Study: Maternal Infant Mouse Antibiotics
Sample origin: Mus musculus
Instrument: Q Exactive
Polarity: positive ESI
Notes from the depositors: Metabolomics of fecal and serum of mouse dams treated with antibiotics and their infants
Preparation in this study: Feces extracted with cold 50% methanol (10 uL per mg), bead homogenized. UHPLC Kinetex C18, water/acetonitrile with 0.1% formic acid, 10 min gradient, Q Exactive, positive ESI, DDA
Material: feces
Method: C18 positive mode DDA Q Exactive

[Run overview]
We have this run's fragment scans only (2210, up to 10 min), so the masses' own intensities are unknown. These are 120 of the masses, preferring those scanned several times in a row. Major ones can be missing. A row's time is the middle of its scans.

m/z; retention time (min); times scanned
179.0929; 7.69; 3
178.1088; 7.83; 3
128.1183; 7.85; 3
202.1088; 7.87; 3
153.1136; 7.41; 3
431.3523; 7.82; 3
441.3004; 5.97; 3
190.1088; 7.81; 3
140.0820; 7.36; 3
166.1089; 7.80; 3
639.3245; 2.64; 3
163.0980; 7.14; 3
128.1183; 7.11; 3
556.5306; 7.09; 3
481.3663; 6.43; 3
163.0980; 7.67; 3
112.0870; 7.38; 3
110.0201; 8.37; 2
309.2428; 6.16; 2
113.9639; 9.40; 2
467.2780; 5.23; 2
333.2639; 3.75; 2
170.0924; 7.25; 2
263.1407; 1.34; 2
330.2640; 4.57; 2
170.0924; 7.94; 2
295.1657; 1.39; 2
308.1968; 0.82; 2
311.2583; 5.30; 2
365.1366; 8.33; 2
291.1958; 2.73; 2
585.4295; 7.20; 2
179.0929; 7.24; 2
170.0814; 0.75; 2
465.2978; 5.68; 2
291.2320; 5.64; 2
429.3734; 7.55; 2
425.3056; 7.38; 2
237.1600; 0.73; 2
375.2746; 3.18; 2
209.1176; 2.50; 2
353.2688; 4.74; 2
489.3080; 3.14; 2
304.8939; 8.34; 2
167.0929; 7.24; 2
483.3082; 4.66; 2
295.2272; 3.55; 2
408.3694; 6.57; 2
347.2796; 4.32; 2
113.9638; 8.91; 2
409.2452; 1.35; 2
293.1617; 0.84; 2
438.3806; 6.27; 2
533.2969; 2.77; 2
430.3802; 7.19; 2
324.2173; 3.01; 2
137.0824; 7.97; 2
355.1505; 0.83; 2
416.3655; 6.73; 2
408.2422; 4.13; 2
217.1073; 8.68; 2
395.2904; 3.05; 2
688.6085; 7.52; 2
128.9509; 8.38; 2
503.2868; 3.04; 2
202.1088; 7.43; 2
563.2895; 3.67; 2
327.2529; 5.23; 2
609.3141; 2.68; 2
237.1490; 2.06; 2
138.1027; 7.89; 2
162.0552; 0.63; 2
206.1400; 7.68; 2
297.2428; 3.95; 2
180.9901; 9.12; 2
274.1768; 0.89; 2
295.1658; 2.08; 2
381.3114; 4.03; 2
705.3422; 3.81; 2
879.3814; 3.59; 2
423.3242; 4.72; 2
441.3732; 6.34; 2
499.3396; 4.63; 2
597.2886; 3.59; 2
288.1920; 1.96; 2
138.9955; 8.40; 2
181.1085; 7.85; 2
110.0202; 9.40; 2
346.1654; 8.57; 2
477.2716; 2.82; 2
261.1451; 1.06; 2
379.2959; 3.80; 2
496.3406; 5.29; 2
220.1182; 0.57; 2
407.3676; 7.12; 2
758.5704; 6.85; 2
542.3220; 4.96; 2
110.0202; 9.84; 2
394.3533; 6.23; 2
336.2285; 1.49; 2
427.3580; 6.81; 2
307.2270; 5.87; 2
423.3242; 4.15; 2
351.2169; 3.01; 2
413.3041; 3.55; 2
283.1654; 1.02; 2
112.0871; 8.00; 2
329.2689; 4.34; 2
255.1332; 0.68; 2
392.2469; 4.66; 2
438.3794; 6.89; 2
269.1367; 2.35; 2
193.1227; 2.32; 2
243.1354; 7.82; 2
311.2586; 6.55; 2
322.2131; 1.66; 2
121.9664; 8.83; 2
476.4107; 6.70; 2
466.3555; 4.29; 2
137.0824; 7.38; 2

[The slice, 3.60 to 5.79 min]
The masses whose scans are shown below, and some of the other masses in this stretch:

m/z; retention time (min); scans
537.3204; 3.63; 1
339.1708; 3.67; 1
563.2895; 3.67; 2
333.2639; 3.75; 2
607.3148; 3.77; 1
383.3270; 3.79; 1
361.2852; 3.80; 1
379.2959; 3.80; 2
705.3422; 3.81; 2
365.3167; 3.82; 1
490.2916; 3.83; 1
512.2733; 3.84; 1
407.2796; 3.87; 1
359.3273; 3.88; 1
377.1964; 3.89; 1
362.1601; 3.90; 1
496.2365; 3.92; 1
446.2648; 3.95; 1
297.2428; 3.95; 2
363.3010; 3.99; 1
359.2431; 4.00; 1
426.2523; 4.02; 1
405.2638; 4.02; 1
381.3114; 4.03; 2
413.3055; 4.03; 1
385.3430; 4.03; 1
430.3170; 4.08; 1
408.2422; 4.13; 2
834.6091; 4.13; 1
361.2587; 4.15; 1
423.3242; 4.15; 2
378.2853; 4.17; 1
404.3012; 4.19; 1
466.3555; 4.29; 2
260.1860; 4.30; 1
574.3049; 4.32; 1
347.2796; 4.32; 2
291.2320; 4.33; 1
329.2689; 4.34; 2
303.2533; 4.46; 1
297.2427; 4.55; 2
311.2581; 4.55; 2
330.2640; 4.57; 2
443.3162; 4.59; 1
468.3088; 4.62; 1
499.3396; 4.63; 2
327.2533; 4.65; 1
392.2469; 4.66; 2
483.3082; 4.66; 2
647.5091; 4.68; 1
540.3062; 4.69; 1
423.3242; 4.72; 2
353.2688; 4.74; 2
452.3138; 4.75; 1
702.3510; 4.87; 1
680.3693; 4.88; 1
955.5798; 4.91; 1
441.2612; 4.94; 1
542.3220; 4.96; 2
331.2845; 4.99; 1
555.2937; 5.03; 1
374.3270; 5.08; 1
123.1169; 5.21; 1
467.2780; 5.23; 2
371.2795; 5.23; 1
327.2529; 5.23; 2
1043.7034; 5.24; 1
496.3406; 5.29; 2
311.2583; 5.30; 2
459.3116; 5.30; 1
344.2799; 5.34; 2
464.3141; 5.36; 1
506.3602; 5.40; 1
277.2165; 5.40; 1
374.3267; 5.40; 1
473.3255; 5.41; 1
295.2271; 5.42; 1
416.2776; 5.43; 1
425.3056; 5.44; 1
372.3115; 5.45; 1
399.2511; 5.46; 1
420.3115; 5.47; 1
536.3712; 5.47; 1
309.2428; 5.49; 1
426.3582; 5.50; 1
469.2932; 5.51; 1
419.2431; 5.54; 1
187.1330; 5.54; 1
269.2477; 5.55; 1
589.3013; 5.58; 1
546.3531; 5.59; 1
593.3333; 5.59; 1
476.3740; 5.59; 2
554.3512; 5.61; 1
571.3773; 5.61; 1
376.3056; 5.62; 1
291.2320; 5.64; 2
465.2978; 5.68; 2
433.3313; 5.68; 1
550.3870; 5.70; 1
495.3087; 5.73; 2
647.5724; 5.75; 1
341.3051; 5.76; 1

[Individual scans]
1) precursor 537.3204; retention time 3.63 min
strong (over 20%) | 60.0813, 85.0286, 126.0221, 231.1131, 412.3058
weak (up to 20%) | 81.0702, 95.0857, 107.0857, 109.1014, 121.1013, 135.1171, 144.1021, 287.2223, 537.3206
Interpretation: Likely formula C25H48N2O8S ([M+H]+, ion C25H49N2O8S+).
Peak assignments: 60.0813 = C3H10N+ | 81.0702 = C6H9+ | 85.0286 = C4H5O2+ | 95.0857 = C7H11+ | 107.0857 = C8H11+ | 109.1014 = C8H13+ | 126.0221 = C2H8NO3S+ | 135.1171 = C10H15+ | 144.1021 = C7H14NO2+ | 231.1131 = C13H15N2O2+ | 287.2223 = C16H31O4+ | 412.3058 = C23H42NO5+ (C2H7NO3S lost) | 537.3206 = precursor
Structure candidates for C25H48N2O8S [M+H]+, most likely first: 0.21 C[N+](C)(C)CC(CC(=O)[O-])OC(=O)CCCCCCCCCCCCCCC(=O)NCCS(=O)(=O)O (in silico) | 0.79 other

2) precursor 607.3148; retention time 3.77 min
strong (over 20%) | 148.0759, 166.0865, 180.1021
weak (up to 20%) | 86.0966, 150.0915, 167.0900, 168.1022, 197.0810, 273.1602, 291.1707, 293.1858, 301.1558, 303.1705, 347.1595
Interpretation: Likely formula C33H42N4O7 ([M+H]+, ion C33H43N4O7+).
Peak assignments: 86.0966 = C5H12N+ | 148.0759 = C9H10NO+ | 150.0915 = C9H12NO+ | 166.0865 = C9H12NO2+ | 168.1022 = C9H14NO2+ | 180.1021 = C10H14NO2+ | 197.0810 = C10H13O4+ | 273.1602 = C16H21N2O2+ | 291.1707 = C16H23N2O3+ | 293.1858 = C16H25N2O3+ | 301.1558 = C17H21N2O3+ | 303.1705 = C17H23N2O3+ | 347.1595 = C18H23N2O5+

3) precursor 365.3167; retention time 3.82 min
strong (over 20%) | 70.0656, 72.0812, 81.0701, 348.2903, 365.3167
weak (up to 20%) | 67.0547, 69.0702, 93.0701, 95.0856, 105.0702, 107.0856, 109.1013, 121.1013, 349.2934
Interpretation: Ion formula C22H41N2O2+; adduct and structure open.
Peak assignments: 67.0547 = C5H7+ | 69.0702 = C5H9+ | 70.0656 = C4H8N+ | 72.0812 = C4H10N+ | 81.0701 = C6H9+ | 93.0701 = C7H9+ | 95.0856 = C7H11+ | 105.0702 = C8H9+ | 107.0856 = C8H11+ | 109.1013 = C8H13+ | 348.2903 = C22H38NO2+ (NH3 lost) | 365.3167 = precursor

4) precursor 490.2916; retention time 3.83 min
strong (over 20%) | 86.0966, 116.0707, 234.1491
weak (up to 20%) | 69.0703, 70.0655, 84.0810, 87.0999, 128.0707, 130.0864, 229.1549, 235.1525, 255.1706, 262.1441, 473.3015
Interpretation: Likely formula C26H39N3O6 ([M+H]+, ion C26H40N3O6+). Class: Carboxylic acids and derivatives.
Peak assignments: 69.0703 = C5H9+ | 70.0655 = C4H8N+ | 84.0810 = C5H10N+ | 86.0966 = C5H12N+ | 116.0707 = C5H10NO2+ | 128.0707 = C6H10NO2+ | 130.0864 = C6H12NO2+ | 229.1549 = C11H21N2O3+ | 234.1491 = C14H20NO2+ | 255.1706 = C13H23N2O3+ | 262.1441 = C15H20NO3+

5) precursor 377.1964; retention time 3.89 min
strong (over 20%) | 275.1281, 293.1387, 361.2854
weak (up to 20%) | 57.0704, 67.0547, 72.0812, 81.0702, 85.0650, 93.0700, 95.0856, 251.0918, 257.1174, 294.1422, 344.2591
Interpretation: Likely formula C21H28O6 ([M+H]+, ion C21H29O6+).
Peak assignments: 57.0704 = C4H9+ | 67.0547 = C5H7+ | 81.0702 = C6H9+ | 85.0650 = C5H9O+ | 93.0700 = C7H9+ | 95.0856 = C7H11+ | 251.0918 = C13H15O5+ (C8H14O lost) | 257.1174 = C16H17O3+ (C5H12O3 lost) | 275.1281 = C16H19O4+ (C5H10O2 lost) | 293.1387 = C16H21O5+ (C5H8O lost)

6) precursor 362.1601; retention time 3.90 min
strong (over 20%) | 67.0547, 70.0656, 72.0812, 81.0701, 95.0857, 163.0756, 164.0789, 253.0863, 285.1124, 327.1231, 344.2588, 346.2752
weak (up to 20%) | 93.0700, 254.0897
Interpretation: Ion formula C19H24NO6+; adduct and structure open.
Peak assignments: 67.0547 = C5H7+ | 81.0701 = C6H9+ | 93.0700 = C7H9+ | 95.0857 = C7H11+ | 163.0756 = C10H11O2+ (C9H13NO4 lost) | 253.0863 = C16H13O3+ | 285.1124 = C17H17O4+ (C2H7NO2 lost) | 327.1231 = C19H19O5+ (H2O + NH3 lost)

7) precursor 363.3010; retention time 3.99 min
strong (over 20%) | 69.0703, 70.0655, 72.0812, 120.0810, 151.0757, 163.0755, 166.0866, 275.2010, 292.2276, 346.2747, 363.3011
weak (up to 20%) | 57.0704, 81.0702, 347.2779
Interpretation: Ion formula C22H39N2O2+; adduct and structure open.
Peak assignments: 57.0704 = C4H9+ | 69.0703 = C5H9+ | 70.0655 = C4H8N+ | 72.0812 = C4H10N+ | 81.0702 = C6H9+ | 120.0810 = C8H10N+ | 151.0757 = C9H11O2+ | 163.0755 = C10H11O2+ | 166.0866 = C9H12NO2+ (C13H27N lost) | 275.2010 = C18H27O2+ (C4H12N2 lost) | 292.2276 = C18H30NO2+ (C4H9N lost) | 346.2747 = C22H36NO2+ (NH3 lost) | 363.3011 = precursor

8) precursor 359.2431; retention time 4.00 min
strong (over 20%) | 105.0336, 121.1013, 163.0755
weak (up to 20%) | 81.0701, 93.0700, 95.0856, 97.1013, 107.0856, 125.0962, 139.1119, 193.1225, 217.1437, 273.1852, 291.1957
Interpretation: Likely formula C19H34O6 ([M+H]+, ion C19H35O6+).
Peak assignments: 81.0701 = C6H9+ | 93.0700 = C7H9+ | 95.0856 = C7H11+ | 97.1013 = C7H13+ | 105.0336 = C7H5O+ | 107.0856 = C8H11+ | 125.0962 = C8H13O+ | 139.1119 = C9H15O+ | 163.0755 = C10H11O2+ | 193.1225 = C12H17O2+ | 217.1437 = C11H21O4+ (C8H14O2 lost) | 273.1852 = C18H25O2+ | 291.1957 = C18H27O3+

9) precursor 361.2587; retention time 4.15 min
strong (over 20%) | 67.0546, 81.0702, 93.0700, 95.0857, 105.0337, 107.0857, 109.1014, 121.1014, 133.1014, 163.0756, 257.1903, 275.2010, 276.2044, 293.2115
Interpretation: A weak lead: FA 18:1;O4 methyl ester, C19H36O6, [M+H]+.
Peak assignments: 67.0546 = C5H7+ | 81.0702 = C6H9+ | 93.0700 = C7H9+ | 95.0857 = C7H11+ | 105.0337 = C7H5O+ | 107.0857 = C8H11+ | 109.1014 = C8H13+ | 133.1014 = C10H13+ | 163.0756 = C10H11O2+ | 257.1903 = C18H25O+ | 275.2010 = C18H27O2+ | 293.2115 = C18H29O3+

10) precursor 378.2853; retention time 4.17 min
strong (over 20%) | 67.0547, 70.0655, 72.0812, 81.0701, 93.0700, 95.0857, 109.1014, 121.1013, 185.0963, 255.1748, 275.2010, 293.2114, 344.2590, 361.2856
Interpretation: Appears at about the same time as scan 9, and the two masses fit one molecule, C19H36O6, as [M+H]+ there and [M+NH4]+ here. So this ion is probably C19H40NO6+.
Peak assignments: 67.0547 = C5H7+ | 81.0701 = C6H9+ | 93.0700 = C7H9+ | 95.0857 = C7H11+ | 109.1014 = C8H13+ | 185.0963 = C13H13O+ | 275.2010 = C18H27O2+ | 293.2114 = C18H29O3+

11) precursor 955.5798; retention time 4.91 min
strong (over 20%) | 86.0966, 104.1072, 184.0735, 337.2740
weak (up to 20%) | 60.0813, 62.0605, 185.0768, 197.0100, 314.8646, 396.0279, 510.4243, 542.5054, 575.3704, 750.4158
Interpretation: Probably LPE 18:2, C23H44NO7P, as [2M+H]+. This ion alone may not settle the call.
Peak assignments: 60.0813 = C3H10N+ | 62.0605 = C2H8NO+ | 86.0966 = C5H12N+ | 104.1072 = C5H14NO+ | 184.0735 = C5H15NO4P+ | 337.2740 = C21H37O3+ | 575.3704 = C30H56O8P+

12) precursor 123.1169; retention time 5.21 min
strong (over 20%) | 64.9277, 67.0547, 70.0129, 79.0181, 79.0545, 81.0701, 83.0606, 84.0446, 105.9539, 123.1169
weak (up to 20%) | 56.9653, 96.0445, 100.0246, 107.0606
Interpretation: Ion formula C9H15+; adduct and structure open.

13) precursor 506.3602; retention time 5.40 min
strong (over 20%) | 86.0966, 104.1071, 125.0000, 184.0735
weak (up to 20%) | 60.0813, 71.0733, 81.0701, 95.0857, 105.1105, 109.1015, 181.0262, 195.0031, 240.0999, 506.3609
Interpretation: Likely formula C26H52NO6P ([M+H]+, ion C26H53NO6P+). Class: Glycerophospholipids.
Peak assignments: 60.0813 = C3H10N+ | 86.0966 = C5H12N+ | 104.1071 = C5H14NO+ | 125.0000 = C2H6O4P+ | 181.0262 = C5H10O5P+ | 184.0735 = C5H15NO4P+ | 240.0999 = C8H19NO5P+ | 506.3609 = precursor

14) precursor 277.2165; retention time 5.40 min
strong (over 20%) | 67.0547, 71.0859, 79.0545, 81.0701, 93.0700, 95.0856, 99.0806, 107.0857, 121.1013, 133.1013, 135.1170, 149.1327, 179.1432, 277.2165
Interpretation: Ion formula C18H29O2+; adduct and structure open. Possibly formed in the source.
Peak assignments: 67.0547 = C5H7+ | 71.0859 = C5H11+ | 79.0545 = C6H7+ (C12H22O2 lost) | 81.0701 = C6H9+ (C12H20O2 lost) | 93.0700 = C7H9+ (C11H20O2 lost) | 95.0856 = C7H11+ (C11H18O2 lost) | 99.0806 = C6H11O+ (C12H18O lost) | 107.0857 = C8H11+ (C10H18O2 lost) | 133.1013 = C10H13+ (C8H16O2 lost) | 135.1170 = C10H15+ (C8H14O2 lost) | 149.1327 = C11H17+ (C7H12O2 lost) | 179.1432 = C12H19O+ (C6H10O lost) | 277.2165 = precursor

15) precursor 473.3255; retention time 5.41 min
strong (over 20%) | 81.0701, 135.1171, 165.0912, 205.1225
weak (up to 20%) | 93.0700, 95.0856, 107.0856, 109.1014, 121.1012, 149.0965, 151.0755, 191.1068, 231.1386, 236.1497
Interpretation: Ion formula C29H45O5+; adduct and structure open.
Peak assignments: 81.0701 = C6H9+ | 93.0700 = C7H9+ | 95.0856 = C7H11+ | 107.0856 = C8H11+ | 109.1014 = C8H13+ | 135.1171 = C10H15+ | 149.0965 = C10H13O+ | 151.0755 = C9H11O2+ | 165.0912 = C10H13O2+ | 191.1068 = C12H15O2+ | 205.1225 = C13H17O2+ | 231.1386 = C15H19O2+
Structure candidates for C29H44O5 [M+H]+, most likely first: 0.05 COc1cc(C)c(OC)c(CC=C(C)CC(O)C=C(C)CCCC(C)C(=O)CC2OC2(C)C)c1 | 0.04 COc1cc(C)c(OC)c(CC=C(C)CC(=O)C=C(C)CCCC(C)C(=O)CCC(C)(C)O)c1 | 0.04 COc1cc(C)c(OC)c(CC=C(C)CC(O)C=C(C)CCC=C(C)C2CC(O)C(C)(C)O2)c1 | 0.03 COc1cc(C)c(OC)c(CC=C(C)CC(=O)CC2(C)CCCC2(C)C(=O)CCC(C)(C)O)c1 | 0.03 COc1cc(C)c(OC)c(CC=C(C)CC(=O)C=C(C)CCC=C(C)CCC(O)C(C)(C)O)c1 | 0.81 other

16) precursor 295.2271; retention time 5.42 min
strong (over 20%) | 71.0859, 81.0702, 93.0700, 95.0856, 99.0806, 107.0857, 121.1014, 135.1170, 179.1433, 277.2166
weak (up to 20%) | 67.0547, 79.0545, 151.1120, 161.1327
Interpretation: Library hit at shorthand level: FA 18:3;O | C18H30O3 | [M+H]+.
Peak assignments: 67.0547 = C5H7+ | 71.0859 = C5H11+ | 79.0545 = C6H7+ | 81.0702 = C6H9+ | 93.0700 = C7H9+ | 95.0856 = C7H11+ | 99.0806 = C6H11O+ (C12H20O2 lost) | 107.0857 = C8H11+ (C10H20O3 lost) | 135.1170 = C10H15+ (C8H16O3 lost) | 151.1120 = C10H15O+ (C8H16O2 lost) | 161.1327 = C12H17+ (C6H14O3 lost) | 179.1433 = C12H19O+ (C6H12O2 lost) | 277.2166 = C18H29O2+ (H2O lost)

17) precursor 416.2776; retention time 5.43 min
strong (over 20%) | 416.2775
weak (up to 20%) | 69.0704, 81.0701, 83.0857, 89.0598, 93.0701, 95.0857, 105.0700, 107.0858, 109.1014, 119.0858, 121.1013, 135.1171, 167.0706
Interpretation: Ion formula probably C18H43NO7P+. This ion alone may not settle the call.
Peak assignments: 69.0704 = C5H9+ | 81.0701 = C6H9+ | 83.0857 = C6H11+ | 89.0598 = C4H9O2+ | 93.0701 = C7H9+ | 95.0857 = C7H11+ | 105.0700 = C8H9+ | 107.0858 = C8H11+ | 109.1014 = C8H13+ | 119.0858 = C9H11+ | 135.1171 = C10H15+ | 167.0706 = C9H11O3+ | 416.2775 = precursor

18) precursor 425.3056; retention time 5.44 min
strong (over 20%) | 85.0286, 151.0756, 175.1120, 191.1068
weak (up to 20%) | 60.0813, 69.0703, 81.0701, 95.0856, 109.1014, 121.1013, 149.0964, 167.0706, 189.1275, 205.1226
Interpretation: The ion is best explained as C28H41O3+.
Peak assignments: 69.0703 = C5H9+ | 81.0701 = C6H9+ | 85.0286 = C4H5O2+ | 95.0856 = C7H11+ | 109.1014 = C8H13+ | 149.0964 = C10H13O+ | 151.0756 = C9H11O2+ | 167.0706 = C9H11O3+ | 175.1120 = C12H15O+ | 189.1275 = C13H17O+ | 191.1068 = C12H15O2+ | 205.1226 = C13H17O2+

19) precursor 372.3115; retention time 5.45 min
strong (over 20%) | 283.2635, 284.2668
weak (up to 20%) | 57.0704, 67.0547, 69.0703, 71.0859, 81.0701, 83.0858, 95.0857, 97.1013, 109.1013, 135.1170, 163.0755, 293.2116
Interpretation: Ion formula C21H42NO4+; adduct and structure open.
Peak assignments: 57.0704 = C4H9+ | 67.0547 = C5H7+ | 69.0703 = C5H9+ | 71.0859 = C5H11+ | 81.0701 = C6H9+ | 83.0858 = C6H11+ | 95.0857 = C7H11+ | 97.1013 = C7H13+ | 109.1013 = C8H13+ | 135.1170 = C10H15+ | 163.0755 = C10H11O2+ | 283.2635 = C18H35O2+ (C3H7NO2 lost)

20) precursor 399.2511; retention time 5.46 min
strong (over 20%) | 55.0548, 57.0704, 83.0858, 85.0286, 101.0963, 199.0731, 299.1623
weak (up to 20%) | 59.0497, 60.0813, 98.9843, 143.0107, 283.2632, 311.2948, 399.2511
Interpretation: C18H39O7P, seen as [M+H]+; assigned to Tri(butoxyethyl)phosphate, CCCCOCCOP(=O)(OCCOCCCC)OCCOCCCC.
Peak assignments: 55.0548 = C4H7+ | 57.0704 = C4H9+ (*CCCC) | 59.0497 = C3H7O+ | 83.0858 = C6H11+ | 85.0286 = C4H5O2+ | 98.9843 = H4O4P+ | 101.0963 = C6H13O+ (*CCOCCCC) | 143.0107 = C2H8O5P+ | 199.0731 = C6H16O5P+ | 299.1623 = C12H28O6P+ (*OP(=O)(OCCOCCCC)OCCOCCCC) | 399.2511 = precursor
Structure candidates for C18H39O7P [M+H]+, most likely first: 0.92 Tri(butoxyethyl)phosphate, CCCCOCCOP(=O)(OCCOCCCC)OCCOCCCC | 0.08 other

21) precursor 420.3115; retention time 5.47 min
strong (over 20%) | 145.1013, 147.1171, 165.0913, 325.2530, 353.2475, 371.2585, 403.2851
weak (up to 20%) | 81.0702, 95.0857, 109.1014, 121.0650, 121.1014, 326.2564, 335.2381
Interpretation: Ion formula C25H42NO4+; adduct and structure open. Class: Steroids and steroid derivatives.
Peak assignments: 81.0702 = C6H9+ | 95.0857 = C7H11+ | 109.1014 = C8H13+ | 121.0650 = C8H9O+ | 145.1013 = C11H13+ | 147.1171 = C11H15+ | 165.0913 = C10H13O2+ | 325.2530 = C23H33O+ | 335.2381 = C24H31O+ | 353.2475 = C24H33O2+ | 371.2585 = C24H35O3+ | 403.2851 = C25H39O4+ (NH3 lost)

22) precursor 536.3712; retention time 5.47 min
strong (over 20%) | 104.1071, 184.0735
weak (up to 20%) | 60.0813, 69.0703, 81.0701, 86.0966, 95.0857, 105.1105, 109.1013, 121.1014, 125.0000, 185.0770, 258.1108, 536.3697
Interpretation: Level 3: LPC 19:1 | C27H54NO7P | [M+H]+. Double-bond position and branching are not determined.
Peak assignments: 60.0813 = C3H10N+ | 86.0966 = C5H12N+ | 104.1071 = C5H14NO+ | 125.0000 = C2H6O4P+ | 184.0735 = C5H15NO4P+ | 536.3697 = precursor

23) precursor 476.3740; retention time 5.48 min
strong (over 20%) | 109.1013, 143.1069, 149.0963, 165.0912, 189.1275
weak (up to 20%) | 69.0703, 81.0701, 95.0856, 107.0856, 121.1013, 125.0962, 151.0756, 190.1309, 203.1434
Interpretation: Ion formula C29H50NO4+; adduct and structure open.
Peak assignments: 69.0703 = C5H9+ | 81.0701 = C6H9+ | 95.0856 = C7H11+ | 107.0856 = C8H11+ | 109.1013 = C8H13+ | 125.0962 = C8H13O+ | 143.1069 = C8H15O2+ | 149.0963 = C10H13O+ | 151.0756 = C9H11O2+ | 165.0912 = C10H13O2+ | 189.1275 = C13H17O+ | 203.1434 = C14H19O+

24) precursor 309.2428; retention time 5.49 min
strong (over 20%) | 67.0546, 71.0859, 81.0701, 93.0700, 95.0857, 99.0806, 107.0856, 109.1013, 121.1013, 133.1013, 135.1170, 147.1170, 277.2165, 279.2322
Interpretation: Ion formula C19H33O3+; adduct and structure open.
Peak assignments: 67.0546 = C5H7+ | 71.0859 = C5H11+ | 81.0701 = C6H9+ | 93.0700 = C7H9+ | 95.0857 = C7H11+ | 99.0806 = C6H11O+ | 107.0856 = C8H11+ | 109.1013 = C8H13+ | 133.1013 = C10H13+ (C9H20O3 lost) | 135.1170 = C10H15+ (C9H18O3 lost) | 147.1170 = C11H15+ (C8H18O3 lost) | 277.2165 = C18H29O2+ (CH4O lost) | 279.2322 = C18H31O2+ (CH2O lost)

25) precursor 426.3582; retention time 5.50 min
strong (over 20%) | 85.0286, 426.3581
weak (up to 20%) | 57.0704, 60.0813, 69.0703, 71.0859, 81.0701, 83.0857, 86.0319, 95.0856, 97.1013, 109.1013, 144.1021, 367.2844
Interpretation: Ion formula C25H48NO4+; adduct and structure open. Class: Fatty Acyls.
Peak assignments: 60.0813 = C3H10N+ | 85.0286 = C4H5O2+ | 426.3581 = precursor

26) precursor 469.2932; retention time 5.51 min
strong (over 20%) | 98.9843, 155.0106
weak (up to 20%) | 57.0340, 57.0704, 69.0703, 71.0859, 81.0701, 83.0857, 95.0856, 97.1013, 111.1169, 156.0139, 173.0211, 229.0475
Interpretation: [M+H]+ of LPG O-16:1, C22H45O8P.
Peak assignments: 57.0340 = C3H5O+ | 57.0704 = C4H9+ | 69.0703 = C5H9+ | 83.0857 = C6H11+ | 97.1013 = C7H13+ | 98.9843 = H4O4P+ | 155.0106 = C3H8O5P+ | 173.0211 = C3H10O6P+ | 229.0475 = C6H14O7P+

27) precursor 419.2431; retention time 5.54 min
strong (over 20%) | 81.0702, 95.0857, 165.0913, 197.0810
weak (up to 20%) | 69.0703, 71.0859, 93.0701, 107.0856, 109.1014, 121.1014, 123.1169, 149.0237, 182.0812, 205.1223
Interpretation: Ion formula probably C24H35O6+.
Peak assignments: 69.0703 = C5H9+ | 71.0859 = C5H11+ | 81.0702 = C6H9+ | 93.0701 = C7H9+ | 95.0857 = C7H11+ | 107.0856 = C8H11+ | 109.1014 = C8H13+ | 123.1169 = C9H15+ | 149.0237 = C8H5O3+ | 165.0913 = C10H13O2+ | 197.0810 = C10H13O4+ | 205.1223 = C13H17O2+

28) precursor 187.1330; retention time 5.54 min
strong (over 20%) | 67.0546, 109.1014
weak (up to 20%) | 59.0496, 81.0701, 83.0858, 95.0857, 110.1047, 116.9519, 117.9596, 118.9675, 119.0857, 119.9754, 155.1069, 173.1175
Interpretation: Likely formula C10H18O3 ([M+H]+, ion C10H19O3+).
Peak assignments: 59.0496 = C3H7O+ (C7H12O2 lost) | 67.0546 = C5H7+ (C5H12O3 lost) | 81.0701 = C6H9+ (C4H10O3 lost) | 83.0858 = C6H11+ (C4H8O3 lost) | 95.0857 = C7H11+ (C3H8O3 lost) | 109.1014 = C8H13+ (C2H6O3 lost) | 119.0857 = C9H11+ | 155.1069 = C9H15O2+ (CH4O lost) | 173.1175 = C9H17O3+ (CH2 lost)
Structure candidates for C10H18O3 [M+H]+, most likely first: 0.22 Methyl 9-oxononanoate, COC(=O)CCCCCCCC=O | 0.78 other

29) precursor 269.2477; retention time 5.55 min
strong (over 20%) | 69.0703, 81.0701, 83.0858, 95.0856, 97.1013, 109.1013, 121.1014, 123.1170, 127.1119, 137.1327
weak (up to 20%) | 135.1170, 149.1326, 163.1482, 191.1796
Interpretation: Likely formula C17H32O2 ([M+H]+, ion C17H33O2+).
Peak assignments: 69.0703 = C5H9+ | 81.0701 = C6H9+ (C11H24O2 lost) | 83.0858 = C6H11+ (C11H22O2 lost) | 95.0856 = C7H11+ (C10H22O2 lost) | 97.1013 = C7H13+ (C10H20O2 lost) | 109.1013 = C8H13+ (C9H20O2 lost) | 123.1170 = C9H15+ (C8H18O2 lost) | 127.1119 = C8H15O+ (C9H18O lost) | 135.1170 = C10H15+ | 137.1327 = C10H17+ (C7H16O2 lost) | 191.1796 = C14H23+
Structure candidates for C17H32O2 [M+H]+, most likely first: 0.16 CC(O)CC1C(C)(O)CCC2C(C)(C)CCCC21C | 0.84 other

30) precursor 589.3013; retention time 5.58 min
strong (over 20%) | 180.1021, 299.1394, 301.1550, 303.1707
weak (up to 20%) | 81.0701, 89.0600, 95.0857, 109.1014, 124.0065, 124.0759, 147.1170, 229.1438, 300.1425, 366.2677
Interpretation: Likely formula C33H40N4O6 ([M+H]+, ion C33H41N4O6+). Class: Tetrapyrroles and derivatives.
Peak assignments: 81.0701 = C6H9+ | 95.0857 = C7H11+ | 109.1014 = C8H13+ | 124.0759 = C7H10NO+ | 147.1170 = C11H15+ | 180.1021 = C10H14NO2+ | 229.1438 = C12H21O4+ | 299.1394 = C17H19N2O3+ | 301.1550 = C17H21N2O3+ | 303.1707 = C17H23N2O3+

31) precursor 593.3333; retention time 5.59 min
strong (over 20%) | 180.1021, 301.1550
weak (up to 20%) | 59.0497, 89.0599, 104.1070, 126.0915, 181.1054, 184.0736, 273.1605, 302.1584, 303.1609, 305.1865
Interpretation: Ion formula C33H45N4O6+; adduct and structure open.
Peak assignments: 180.1021 = C10H14NO2+ | 301.1550 = C17H21N2O3+

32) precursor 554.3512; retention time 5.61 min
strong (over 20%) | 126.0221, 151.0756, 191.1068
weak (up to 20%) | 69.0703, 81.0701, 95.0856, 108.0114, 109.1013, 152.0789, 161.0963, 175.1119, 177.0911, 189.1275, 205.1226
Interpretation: Ion formula C30H52NO6S+; adduct and structure open.
Peak assignments: 81.0701 = C6H9+ | 95.0856 = C7H11+ | 126.0221 = C2H8NO3S+ | 151.0756 = C9H11O2+ | 161.0963 = C11H13O+ | 175.1119 = C12H15O+ | 177.0911 = C11H13O2+ | 189.1275 = C13H17O+ | 191.1068 = C12H15O2+ | 205.1226 = C13H17O2+

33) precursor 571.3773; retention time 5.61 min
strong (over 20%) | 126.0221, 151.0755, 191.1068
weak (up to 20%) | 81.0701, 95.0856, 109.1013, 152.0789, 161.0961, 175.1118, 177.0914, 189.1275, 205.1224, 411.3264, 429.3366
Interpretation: Likely formula C30H51NO6S ([M+NH4]+, ion C30H55N2O6S+).
Peak assignments: 81.0701 = C6H9+ | 95.0856 = C7H11+ | 109.1013 = C8H13+ | 126.0221 = C2H8NO3S+ | 151.0755 = C9H11O2+ | 161.0961 = C11H13O+ | 175.1118 = C12H15O+ | 189.1275 = C13H17O+ | 191.1068 = C12H15O2+ | 205.1224 = C13H17O2+ | 429.3366 = C28H45O3+
Structure candidates for C30H51NO6S [M+NH4]+, most likely first: 0.15 Cc1c(O)cc2c(c1C)OC(C)(CCCC(C)CCCC(C)CCCC(C)C(=O)NCCS(=O)(=O)O)CC2 (in silico) | 0.85 other

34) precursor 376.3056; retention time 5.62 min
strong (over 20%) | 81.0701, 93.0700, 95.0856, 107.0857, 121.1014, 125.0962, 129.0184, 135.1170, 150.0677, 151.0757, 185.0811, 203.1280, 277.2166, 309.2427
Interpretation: Likely formula C20H38O5 ([M+NH4]+, ion C20H42NO5+).
Peak assignments: 81.0701 = C6H9+ | 93.0700 = C7H9+ | 95.0856 = C7H11+ | 107.0857 = C8H11+ | 125.0962 = C8H13O+ | 129.0184 = C5H5O4+ | 135.1170 = C10H15+ | 150.0677 = C9H10O2+• | 151.0757 = C9H11O2+ | 185.0811 = C9H13O4+ | 203.1280 = C10H19O4+ (C10H23NO lost) | 277.2166 = C18H29O2+ | 309.2427 = C19H33O3+
Structure candidates for C20H38O5 [M+NH4]+, most likely first: 0.10 9,10-dimethoxy-13-hydroxy-11-octadecenoic acid, CCCCCC(O)C=CC(OC)C(CCCCCCCC(=O)O)OC | 0.03 9,12-dimethoxy-13-hydroxy-10-octadecenoic acid, CCCCCC(O)C(C=CC(CCCCCCCC(=O)O)OC)OC | 0.87 other

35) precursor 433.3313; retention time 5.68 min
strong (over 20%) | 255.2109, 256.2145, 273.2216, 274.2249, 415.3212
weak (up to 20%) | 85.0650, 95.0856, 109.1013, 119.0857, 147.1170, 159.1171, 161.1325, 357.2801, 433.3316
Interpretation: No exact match. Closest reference: Tigogenin, CC1CCC2(OC1)OC1CC3C4CCC5CC(O)CCC5(C)C4CCC3(C)C1C2C ([M+H]+ 417.3363), shifted by +15.9949 (+O). That gives C27H44O4 ([M+H]+). Treat the relationship as a lead only.
Peak assignments: 85.0650 = C5H9O+ | 95.0856 = C7H11+ | 109.1013 = C8H13+ | 119.0857 = C9H11+ | 147.1170 = C11H15+ | 159.1171 = C12H15+ | 161.1325 = C12H17+ | 255.2109 = C19H27+ (C8H18O4 lost) | 273.2216 = C19H29O+ (C8H16O3 lost) | 433.3316 = precursor

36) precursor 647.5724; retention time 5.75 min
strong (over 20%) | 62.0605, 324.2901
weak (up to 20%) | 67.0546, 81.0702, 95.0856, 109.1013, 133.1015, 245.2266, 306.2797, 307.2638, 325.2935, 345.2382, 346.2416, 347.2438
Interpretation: Ion formula C40H75N2O4+; adduct and structure open.
Peak assignments: 62.0605 = C2H8NO+ | 81.0702 = C6H9+ | 95.0856 = C7H11+ | 306.2797 = C20H36NO+ | 307.2638 = C20H35O2+ | 324.2901 = C20H38NO2+

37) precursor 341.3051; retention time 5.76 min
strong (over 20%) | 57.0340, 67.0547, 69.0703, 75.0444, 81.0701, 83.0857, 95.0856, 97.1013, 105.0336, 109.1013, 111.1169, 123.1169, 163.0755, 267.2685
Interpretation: Ion formula C21H41O3+; adduct and structure open.
Peak assignments: 57.0340 = C3H5O+ | 67.0547 = C5H7+ | 69.0703 = C5H9+ | 75.0444 = C3H7O2+ | 81.0701 = C6H9+ | 83.0857 = C6H11+ | 95.0856 = C7H11+ | 97.1013 = C7H13+ | 109.1013 = C8H13+ | 111.1169 = C8H15+ | 123.1169 = C9H15+ | 267.2685 = C18H35O+ (C3H6O2 lost)

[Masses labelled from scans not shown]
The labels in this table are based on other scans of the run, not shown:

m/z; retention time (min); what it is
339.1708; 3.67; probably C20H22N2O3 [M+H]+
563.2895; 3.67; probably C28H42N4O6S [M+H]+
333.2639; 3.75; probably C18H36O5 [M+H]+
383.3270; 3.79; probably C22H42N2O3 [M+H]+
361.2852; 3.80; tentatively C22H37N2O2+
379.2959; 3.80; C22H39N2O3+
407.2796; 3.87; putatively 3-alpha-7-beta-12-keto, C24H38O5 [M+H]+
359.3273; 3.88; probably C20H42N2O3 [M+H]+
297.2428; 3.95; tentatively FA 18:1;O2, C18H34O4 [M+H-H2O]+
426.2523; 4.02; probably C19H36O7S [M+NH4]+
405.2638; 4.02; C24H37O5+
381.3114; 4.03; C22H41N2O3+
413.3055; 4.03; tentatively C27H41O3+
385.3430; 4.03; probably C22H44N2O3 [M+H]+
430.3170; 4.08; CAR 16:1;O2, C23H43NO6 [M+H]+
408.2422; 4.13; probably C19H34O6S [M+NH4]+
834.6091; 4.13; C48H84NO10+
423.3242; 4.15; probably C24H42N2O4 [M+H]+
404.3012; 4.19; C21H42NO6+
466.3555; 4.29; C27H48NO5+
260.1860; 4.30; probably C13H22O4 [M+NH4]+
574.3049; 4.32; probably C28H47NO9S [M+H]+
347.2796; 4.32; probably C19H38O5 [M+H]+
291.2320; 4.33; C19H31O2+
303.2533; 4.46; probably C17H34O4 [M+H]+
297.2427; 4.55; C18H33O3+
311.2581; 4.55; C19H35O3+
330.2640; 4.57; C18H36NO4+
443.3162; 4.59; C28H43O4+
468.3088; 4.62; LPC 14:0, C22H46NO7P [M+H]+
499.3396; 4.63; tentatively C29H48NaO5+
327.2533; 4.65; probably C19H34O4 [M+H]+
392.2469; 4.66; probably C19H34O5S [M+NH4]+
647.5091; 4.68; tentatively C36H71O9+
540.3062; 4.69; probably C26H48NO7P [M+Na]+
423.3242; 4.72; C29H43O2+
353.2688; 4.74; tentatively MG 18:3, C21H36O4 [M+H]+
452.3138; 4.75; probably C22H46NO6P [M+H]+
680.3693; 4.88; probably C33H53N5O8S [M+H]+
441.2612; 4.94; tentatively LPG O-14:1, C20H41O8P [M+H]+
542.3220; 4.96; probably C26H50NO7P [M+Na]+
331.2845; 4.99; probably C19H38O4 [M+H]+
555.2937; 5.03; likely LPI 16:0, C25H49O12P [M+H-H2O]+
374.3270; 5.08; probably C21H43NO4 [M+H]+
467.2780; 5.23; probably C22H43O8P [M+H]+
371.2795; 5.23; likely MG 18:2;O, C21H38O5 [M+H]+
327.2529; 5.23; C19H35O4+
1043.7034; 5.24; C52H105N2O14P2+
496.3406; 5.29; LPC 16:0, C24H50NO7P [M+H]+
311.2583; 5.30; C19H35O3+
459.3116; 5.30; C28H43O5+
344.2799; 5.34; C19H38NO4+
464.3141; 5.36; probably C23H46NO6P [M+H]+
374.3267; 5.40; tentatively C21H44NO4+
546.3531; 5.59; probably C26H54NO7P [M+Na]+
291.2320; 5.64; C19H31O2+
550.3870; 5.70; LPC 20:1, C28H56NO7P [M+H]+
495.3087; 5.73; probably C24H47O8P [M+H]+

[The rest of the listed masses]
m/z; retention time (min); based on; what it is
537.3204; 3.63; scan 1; probably C25H48N2O8S [M+H]+
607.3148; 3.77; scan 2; probably C33H42N4O7 [M+H]+
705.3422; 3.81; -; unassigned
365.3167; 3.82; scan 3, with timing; probably [M+H-H2O]+ of the molecule that gives 383.3270 (C22H42N2O3)
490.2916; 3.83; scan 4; probably C26H39N3O6 [M+H]+
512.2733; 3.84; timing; probably [M+Na]+ of the molecule that gives 490.2916 (C26H39N3O6)
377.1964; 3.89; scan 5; probably C21H28O6 [M+H]+
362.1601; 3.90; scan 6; C19H24NO6+
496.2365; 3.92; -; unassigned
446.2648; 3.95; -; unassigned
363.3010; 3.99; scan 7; C22H39N2O2+
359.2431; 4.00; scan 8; probably C19H34O6 [M+H]+
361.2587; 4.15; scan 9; tentatively FA 18:1;O4 methyl ester, C19H36O6 [M+H]+
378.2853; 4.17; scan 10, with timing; probably [M+NH4]+ of the molecule that gives 361.2587 (tentatively FA 18:1;O4 methyl ester)
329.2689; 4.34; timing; probably [M+H-H2O]+ of the molecule that gives 347.2796 (C19H38O5)
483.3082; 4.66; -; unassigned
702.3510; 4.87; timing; probably [M+Na]+ of the molecule that gives 680.3693 (C33H53N5O8S)
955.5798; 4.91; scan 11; likely LPE 18:2, C23H44NO7P [2M+H]+
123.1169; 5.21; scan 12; probably C9H15+
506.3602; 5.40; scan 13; probably C26H52NO6P [M+H]+
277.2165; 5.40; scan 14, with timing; probably [M+H-H2O]+ of the molecule that gives 295.2271 (putatively FA 18:3;O)
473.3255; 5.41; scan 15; C29H45O5+
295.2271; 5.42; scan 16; putatively FA 18:3;O, C18H30O3 [M+H]+
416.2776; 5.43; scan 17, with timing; probably [M+NH4]+ of the molecule that gives 399.2511 (Tri(butoxyethyl)phosphate), usually a lab contaminant
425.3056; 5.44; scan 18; C28H41O3+
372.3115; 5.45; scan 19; C21H42NO4+
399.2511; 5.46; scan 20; Tri(butoxyethyl)phosphate, C18H39O7P [M+H]+, usually a lab contaminant
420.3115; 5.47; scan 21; C25H42NO4+
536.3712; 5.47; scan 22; LPC 19:1, C27H54NO7P [M+H]+
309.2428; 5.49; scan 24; C19H33O3+
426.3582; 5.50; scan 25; C25H48NO4+
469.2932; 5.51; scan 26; LPG O-16:1, C22H45O8P [M+H]+
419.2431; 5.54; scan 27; tentatively C24H35O6+
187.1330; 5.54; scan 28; probably C10H18O3 [M+H]+
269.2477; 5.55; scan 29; probably C17H32O2 [M+H]+
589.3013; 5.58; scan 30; probably C33H40N4O6 [M+H]+
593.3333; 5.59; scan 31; C33H45N4O6+
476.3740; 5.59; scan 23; C29H50NO4+
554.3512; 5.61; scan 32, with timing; probably [M+H]+ of the molecule that gives 571.3773 (C30H51NO6S)
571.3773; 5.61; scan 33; probably C30H51NO6S [M+NH4]+
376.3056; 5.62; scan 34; probably C20H38O5 [M+NH4]+
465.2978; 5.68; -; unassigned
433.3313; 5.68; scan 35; probably C27H44O4 [M+H]+
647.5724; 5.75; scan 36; C40H75N2O4+
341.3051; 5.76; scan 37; C21H41O3+

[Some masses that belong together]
- At 3.79 min, 2 masses probably come from one molecule, C22H42N2O3: 383.3270 [M+H]+ and 365.3167 [M+H-H2O]+.
- At 3.83 min, 2 masses probably come from one molecule, C26H39N3O6: 490.2916 [M+H]+ and 512.2733 [M+Na]+.
- At 4.15 min, 2 masses probably come from one molecule, tentatively FA 18:1;O4 methyl ester (C19H36O6): 361.2587 [M+H]+ and 378.2853 [M+NH4]+.
- At 4.32 min, 2 masses probably come from one molecule, C19H38O5: 347.2796 [M+H]+ and 329.2689 [M+H-H2O]+.
- At 4.88 min, 2 masses probably come from one molecule, C33H53N5O8S: 680.3693 [M+H]+ and 702.3510 [M+Na]+.
- At 5.42 min, 2 masses probably come from one molecule, putatively FA 18:3;O (C18H30O3): 295.2271 [M+H]+ and 277.2165 [M+H-H2O]+.
- At 5.46 min, 2 masses probably come from one molecule, Tri(butoxyethyl)phosphate (C18H39O7P), usually a lab contaminant: 399.2511 [M+H]+ and 416.2776 [M+NH4]+.
- At 5.61 min, 2 masses probably come from one molecule, C30H51NO6S: 571.3773 [M+NH4]+ and 554.3512 [M+H]+.